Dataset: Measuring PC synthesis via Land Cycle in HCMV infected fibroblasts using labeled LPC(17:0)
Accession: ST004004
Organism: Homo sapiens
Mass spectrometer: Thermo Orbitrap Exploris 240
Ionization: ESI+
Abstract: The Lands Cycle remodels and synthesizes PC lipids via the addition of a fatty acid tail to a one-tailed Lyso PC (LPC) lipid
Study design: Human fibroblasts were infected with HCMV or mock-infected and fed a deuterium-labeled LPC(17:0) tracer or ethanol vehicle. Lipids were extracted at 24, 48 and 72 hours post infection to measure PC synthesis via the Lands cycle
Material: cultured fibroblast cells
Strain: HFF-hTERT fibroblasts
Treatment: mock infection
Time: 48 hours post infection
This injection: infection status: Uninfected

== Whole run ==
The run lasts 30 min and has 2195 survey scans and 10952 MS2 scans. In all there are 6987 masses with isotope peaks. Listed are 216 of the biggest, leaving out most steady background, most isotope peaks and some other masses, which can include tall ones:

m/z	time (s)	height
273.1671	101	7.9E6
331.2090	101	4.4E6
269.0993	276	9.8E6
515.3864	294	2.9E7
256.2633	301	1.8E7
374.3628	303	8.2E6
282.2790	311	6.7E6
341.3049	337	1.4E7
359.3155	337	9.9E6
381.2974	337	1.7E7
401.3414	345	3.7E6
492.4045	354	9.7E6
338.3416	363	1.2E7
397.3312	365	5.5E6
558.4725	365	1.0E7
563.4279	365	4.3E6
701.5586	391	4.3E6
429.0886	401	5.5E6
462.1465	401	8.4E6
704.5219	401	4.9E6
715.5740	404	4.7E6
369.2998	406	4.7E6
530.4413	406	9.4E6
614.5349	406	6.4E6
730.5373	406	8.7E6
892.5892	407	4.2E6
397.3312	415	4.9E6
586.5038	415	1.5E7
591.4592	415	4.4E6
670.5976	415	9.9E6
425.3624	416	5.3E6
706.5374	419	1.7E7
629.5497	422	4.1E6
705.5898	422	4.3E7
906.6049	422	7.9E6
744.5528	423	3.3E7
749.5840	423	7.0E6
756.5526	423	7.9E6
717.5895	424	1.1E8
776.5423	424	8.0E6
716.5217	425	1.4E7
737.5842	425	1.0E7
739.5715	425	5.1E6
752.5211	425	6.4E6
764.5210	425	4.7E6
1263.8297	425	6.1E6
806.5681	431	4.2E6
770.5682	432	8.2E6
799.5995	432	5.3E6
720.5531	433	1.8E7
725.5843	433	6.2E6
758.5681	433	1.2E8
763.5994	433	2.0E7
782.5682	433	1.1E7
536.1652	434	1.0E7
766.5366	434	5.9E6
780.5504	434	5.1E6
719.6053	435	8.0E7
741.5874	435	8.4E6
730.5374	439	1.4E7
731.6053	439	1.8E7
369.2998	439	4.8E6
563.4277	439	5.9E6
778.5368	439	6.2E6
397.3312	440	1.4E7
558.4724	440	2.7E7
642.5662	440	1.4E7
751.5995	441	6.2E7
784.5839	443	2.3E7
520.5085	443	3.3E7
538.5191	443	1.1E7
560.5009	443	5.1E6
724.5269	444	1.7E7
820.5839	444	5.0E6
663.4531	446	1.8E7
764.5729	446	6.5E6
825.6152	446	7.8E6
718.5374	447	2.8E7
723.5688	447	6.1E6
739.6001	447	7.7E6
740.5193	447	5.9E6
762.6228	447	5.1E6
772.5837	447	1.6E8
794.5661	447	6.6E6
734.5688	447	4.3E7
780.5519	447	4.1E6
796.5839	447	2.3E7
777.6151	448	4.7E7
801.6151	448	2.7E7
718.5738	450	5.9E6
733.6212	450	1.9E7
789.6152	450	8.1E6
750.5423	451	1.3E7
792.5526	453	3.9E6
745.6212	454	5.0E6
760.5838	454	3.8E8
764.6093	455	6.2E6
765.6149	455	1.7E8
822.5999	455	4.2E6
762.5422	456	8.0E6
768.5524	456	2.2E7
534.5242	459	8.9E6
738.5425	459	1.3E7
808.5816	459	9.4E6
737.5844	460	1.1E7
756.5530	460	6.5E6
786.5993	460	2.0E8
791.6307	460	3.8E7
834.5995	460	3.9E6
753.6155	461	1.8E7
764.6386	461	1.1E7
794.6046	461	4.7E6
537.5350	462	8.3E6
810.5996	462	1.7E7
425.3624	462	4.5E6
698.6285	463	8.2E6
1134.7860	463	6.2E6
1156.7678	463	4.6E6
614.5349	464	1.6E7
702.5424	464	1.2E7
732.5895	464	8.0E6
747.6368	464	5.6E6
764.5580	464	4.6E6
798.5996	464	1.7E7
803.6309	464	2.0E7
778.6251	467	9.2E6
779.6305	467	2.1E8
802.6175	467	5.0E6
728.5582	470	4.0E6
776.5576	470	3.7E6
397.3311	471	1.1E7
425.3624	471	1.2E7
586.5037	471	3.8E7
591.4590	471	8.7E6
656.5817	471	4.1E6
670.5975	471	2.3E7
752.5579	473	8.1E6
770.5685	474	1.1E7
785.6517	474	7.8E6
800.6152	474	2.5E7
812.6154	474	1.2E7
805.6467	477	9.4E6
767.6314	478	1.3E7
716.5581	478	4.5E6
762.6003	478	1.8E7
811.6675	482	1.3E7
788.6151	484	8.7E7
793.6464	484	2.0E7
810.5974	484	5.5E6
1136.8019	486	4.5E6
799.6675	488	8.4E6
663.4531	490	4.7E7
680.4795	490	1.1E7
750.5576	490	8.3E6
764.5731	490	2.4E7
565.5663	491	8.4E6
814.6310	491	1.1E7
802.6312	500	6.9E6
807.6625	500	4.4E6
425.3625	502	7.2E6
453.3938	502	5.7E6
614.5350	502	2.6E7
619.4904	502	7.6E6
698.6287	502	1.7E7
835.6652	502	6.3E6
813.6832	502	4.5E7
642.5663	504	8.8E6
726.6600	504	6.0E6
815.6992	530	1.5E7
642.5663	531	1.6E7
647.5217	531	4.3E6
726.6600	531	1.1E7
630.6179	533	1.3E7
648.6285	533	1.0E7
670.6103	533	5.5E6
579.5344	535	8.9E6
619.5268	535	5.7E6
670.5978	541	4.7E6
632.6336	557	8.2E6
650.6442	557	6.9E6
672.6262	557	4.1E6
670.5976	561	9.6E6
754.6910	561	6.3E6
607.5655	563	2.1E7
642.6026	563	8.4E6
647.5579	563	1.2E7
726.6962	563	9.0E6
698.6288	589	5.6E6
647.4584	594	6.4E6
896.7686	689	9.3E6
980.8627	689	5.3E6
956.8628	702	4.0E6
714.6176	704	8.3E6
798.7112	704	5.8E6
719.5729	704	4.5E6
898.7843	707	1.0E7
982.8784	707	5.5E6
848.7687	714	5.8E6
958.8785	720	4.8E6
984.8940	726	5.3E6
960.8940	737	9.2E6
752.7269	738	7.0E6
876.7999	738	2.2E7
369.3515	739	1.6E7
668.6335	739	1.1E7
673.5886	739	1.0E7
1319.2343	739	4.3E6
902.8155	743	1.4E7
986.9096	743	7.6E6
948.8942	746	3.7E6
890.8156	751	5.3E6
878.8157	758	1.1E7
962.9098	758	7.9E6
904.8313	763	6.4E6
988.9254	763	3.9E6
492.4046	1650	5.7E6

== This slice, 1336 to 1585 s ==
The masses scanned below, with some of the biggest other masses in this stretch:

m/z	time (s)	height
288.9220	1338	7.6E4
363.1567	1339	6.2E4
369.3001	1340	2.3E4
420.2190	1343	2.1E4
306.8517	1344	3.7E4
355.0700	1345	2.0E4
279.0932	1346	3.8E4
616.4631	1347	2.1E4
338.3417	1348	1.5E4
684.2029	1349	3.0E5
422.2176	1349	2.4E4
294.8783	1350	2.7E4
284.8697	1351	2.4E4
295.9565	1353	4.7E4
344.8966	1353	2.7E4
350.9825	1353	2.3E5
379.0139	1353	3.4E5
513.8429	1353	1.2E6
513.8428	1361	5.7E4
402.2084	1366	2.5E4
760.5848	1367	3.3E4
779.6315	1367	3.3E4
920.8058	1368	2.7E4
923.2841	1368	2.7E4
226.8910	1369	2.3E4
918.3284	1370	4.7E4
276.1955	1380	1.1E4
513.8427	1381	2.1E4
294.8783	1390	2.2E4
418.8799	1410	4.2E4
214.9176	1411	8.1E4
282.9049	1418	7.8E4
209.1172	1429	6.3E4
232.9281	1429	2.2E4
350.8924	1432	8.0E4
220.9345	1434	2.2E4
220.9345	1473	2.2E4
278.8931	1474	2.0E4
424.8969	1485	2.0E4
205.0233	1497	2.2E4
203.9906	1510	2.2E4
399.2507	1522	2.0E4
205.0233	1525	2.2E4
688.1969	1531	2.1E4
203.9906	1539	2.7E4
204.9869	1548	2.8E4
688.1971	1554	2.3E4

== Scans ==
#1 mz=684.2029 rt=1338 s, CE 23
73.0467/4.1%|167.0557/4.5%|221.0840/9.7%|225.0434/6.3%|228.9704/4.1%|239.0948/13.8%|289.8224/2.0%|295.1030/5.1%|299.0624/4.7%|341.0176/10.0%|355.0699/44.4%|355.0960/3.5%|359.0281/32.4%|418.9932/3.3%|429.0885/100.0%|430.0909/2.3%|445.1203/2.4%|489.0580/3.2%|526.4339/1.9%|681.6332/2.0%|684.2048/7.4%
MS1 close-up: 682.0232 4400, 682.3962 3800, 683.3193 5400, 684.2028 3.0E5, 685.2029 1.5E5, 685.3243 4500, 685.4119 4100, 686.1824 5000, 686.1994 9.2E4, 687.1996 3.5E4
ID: Likely siloxane background ion.

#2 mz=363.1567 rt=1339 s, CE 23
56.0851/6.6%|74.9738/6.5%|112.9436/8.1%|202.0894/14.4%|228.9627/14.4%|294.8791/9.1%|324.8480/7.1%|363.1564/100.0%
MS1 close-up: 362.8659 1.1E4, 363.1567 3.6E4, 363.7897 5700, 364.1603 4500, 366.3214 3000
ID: Ion formula C21H24NaO4+; adduct and structure open. Another ion of the same compound would help confirm this.

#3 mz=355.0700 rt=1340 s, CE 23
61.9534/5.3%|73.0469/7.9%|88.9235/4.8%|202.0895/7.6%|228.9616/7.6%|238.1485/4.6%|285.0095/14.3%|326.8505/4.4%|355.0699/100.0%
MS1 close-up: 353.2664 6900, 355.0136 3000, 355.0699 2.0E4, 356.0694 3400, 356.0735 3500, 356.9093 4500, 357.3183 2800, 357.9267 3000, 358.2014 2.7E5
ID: Likely siloxane background ion. A better scan would help confirm this.

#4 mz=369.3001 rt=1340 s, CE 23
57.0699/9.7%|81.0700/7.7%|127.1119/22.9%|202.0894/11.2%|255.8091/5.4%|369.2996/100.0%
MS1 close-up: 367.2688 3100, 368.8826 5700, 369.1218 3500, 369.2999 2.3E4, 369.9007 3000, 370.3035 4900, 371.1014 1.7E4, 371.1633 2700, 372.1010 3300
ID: Ion formula probably C22H41O4+.
Annotated peaks:
m/z 369.2996 C22H41O4+ (precursor)
m/z 127.1119 C8H15O+
m/z 81.0700 C6H9+
m/z 57.0699 C4H9+
Possible structures for C22H40O4 [M+H]+ (probability):
16% [2-(2-propylpentanoyloxy)cyclohexyl] 2-propylpentanoate, CCCC(CCC)C(=O)OC1CCCCC1OC(=O)C(CCC)CCC
8% (3-octanoyloxycyclohexyl) octanoate, CCCCCCCC(=O)OC1CCCC(OC(=O)CCCCCCC)C1
8% [2-(2-methylheptanoyloxy)cyclohexyl] 2-methylheptanoate, CCCCCC(C)C(=O)OC1CCCCC1OC(=O)C(C)CCCCC
7% [3-(2-ethylhexanoyloxy)cyclohexyl] 2-ethylhexanoate, CCCCC(CC)C(=O)OC1CCCC(OC(=O)C(CC)CCCC)C1
7% [2-(2-ethylhexanoyloxy)cyclohexyl] 2-ethylhexanoate, CCCCC(CC)C(=O)OC1CCCCC1OC(=O)C(CC)CCCC
54% other

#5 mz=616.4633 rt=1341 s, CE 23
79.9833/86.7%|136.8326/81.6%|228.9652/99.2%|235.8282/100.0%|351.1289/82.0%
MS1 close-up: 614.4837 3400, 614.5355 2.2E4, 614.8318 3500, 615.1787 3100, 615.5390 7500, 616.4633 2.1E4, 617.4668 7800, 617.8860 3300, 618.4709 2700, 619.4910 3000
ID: Ion formula probably C30H66NO11+. A better scan would help confirm this. Much of the strong signal is not assigned to this ion.

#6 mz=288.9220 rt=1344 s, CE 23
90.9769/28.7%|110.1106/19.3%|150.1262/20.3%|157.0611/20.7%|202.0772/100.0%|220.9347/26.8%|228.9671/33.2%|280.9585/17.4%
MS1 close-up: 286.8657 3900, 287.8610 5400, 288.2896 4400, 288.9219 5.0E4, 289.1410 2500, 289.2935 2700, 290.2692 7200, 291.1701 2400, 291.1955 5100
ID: Likely inorganic or metal-containing ion.

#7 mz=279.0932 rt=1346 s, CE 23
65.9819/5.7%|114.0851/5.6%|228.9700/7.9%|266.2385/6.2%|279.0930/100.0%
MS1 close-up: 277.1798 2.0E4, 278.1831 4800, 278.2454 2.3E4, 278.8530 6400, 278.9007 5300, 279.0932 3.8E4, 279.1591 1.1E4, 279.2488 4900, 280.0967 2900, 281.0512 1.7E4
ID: Ion formula probably C8H15N4O7+.

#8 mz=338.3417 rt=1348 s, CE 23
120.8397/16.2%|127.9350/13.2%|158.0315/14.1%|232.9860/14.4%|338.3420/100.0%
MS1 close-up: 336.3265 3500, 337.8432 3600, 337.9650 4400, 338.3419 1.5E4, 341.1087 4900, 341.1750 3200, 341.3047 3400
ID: Ion formula C22H44NO+; adduct and structure open. A better scan would help confirm this.

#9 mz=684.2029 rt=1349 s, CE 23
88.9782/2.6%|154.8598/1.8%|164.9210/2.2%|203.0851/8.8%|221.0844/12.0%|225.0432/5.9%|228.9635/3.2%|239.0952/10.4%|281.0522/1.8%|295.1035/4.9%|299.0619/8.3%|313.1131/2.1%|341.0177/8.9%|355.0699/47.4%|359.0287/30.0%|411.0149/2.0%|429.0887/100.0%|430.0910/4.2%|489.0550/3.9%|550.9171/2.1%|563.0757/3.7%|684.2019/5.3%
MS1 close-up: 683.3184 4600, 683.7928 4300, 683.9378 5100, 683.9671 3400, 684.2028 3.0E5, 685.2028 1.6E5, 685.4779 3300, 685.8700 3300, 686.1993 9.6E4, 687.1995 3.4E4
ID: Likely siloxane background ion.

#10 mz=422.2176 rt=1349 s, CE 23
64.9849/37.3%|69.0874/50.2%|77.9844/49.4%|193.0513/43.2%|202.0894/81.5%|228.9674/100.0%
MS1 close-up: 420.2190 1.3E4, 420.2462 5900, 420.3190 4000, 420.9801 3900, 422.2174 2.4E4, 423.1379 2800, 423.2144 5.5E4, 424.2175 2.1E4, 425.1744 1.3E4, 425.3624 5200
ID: Ion formula probably C22H32NO7+. A better scan would help confirm this. Much of the strong signal is not assigned to this ion.

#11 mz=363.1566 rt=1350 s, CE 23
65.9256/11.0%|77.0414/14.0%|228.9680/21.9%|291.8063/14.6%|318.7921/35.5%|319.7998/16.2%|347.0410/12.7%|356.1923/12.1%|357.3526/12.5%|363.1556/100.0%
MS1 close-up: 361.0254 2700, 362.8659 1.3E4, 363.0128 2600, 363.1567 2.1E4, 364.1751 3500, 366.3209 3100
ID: Ion formula probably C21H24NaO4+. Another ion of the same compound would help confirm this. Much of the strong signal is not assigned to this ion.

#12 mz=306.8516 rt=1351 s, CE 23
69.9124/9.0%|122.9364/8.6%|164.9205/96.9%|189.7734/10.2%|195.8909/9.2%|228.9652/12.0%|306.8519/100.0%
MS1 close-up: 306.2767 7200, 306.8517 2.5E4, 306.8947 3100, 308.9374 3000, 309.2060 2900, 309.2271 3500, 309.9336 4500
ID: Likely inorganic or metal-containing ion.

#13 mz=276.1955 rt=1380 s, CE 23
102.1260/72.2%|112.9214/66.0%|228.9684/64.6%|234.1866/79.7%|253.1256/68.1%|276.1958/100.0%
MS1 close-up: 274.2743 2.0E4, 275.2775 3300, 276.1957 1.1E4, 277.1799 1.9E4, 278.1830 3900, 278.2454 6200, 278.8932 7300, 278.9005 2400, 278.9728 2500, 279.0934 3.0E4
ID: Ion formula probably C17H26NO2+. A better scan would help confirm this. Much of the strong signal is not assigned to this ion.

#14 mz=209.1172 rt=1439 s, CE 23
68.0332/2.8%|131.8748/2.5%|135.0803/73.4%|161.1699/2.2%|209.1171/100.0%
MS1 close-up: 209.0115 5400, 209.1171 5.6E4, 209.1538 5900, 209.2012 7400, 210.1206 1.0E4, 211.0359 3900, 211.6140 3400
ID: Ion formula C12H17O3+; adduct and structure open.
Annotated peaks:
m/z 209.1171 C12H17O3+ (precursor)
m/z 135.0803 C9H11O+
Possible structures for C12H16O3 [M+H]+ (probability):
10% ethyl 2-(4-methoxyphenyl)propanoate, CCOC(=O)C(C)c1ccc(OC)cc1
90% other

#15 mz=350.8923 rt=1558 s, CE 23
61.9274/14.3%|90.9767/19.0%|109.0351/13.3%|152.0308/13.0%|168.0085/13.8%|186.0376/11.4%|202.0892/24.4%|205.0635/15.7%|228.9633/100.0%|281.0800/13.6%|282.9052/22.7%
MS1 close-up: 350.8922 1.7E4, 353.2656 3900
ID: Likely inorganic or metal-containing ion. A better scan would help confirm this.

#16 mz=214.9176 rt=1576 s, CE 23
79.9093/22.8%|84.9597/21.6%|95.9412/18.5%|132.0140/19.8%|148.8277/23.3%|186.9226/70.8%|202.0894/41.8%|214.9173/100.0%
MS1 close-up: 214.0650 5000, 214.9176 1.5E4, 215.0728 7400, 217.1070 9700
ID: Ion formula probably C5HClNaO4S+. A better scan would help confirm this.

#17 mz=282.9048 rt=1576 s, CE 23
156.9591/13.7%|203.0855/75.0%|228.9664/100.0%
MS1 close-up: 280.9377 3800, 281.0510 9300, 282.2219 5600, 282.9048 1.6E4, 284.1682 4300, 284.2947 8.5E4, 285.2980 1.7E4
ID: Ion formula probably C8H5KO3PS2+. A better scan would help confirm this. Much of the strong signal is not assigned to this ion.

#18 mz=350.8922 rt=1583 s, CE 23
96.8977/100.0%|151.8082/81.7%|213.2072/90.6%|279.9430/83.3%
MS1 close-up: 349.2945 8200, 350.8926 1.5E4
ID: Likely inorganic or metal-containing ion.

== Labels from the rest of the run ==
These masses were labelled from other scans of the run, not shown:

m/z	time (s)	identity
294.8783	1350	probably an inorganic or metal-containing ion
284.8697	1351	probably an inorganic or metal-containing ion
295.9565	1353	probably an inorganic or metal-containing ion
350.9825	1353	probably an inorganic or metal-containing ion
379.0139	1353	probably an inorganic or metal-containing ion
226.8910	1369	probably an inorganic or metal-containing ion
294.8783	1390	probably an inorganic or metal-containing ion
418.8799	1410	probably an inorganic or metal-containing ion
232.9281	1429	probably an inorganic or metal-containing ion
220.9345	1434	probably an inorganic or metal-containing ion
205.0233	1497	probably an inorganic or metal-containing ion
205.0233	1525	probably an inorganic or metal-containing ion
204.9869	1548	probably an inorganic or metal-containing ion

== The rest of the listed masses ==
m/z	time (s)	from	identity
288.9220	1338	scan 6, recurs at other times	probably an inorganic or metal-containing ion (perhaps background, or a peak's tail)
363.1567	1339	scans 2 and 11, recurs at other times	probably C21H24NaO4+ (perhaps background, or a peak's tail)
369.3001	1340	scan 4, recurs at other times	tentatively C22H41O4+ (perhaps background, or a peak's tail)
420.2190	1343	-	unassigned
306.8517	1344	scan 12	probably an inorganic or metal-containing ion
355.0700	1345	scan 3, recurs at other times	probably a siloxane background ion (perhaps background, or a peak's tail)
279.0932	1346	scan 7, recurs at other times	tentatively C8H15N4O7+ (perhaps background, or a peak's tail)
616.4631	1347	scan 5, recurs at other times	tentatively C30H66NO11+ (the spectrum may be mixed) (perhaps background, or a peak's tail)
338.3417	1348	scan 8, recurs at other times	probably C22H44NO+ (perhaps background, or a peak's tail)
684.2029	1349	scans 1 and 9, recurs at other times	probably a siloxane background ion (perhaps background, or a peak's tail)
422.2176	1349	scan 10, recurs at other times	tentatively C22H32NO7+ (the spectrum may be mixed) (perhaps background, or a peak's tail)
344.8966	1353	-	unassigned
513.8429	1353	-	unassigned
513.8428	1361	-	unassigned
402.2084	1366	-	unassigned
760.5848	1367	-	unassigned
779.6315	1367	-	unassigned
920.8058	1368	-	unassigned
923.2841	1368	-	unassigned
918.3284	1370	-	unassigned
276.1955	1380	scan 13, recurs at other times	tentatively C17H26NO2+ (the spectrum may be mixed) (perhaps background, or a peak's tail)
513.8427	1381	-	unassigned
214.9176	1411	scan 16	tentatively C5HClNaO4S+
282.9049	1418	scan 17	tentatively C8H5KO3PS2+ (the spectrum may be mixed)
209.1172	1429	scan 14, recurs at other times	C12H17O3+ (perhaps background, or a peak's tail)
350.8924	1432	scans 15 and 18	probably an inorganic or metal-containing ion
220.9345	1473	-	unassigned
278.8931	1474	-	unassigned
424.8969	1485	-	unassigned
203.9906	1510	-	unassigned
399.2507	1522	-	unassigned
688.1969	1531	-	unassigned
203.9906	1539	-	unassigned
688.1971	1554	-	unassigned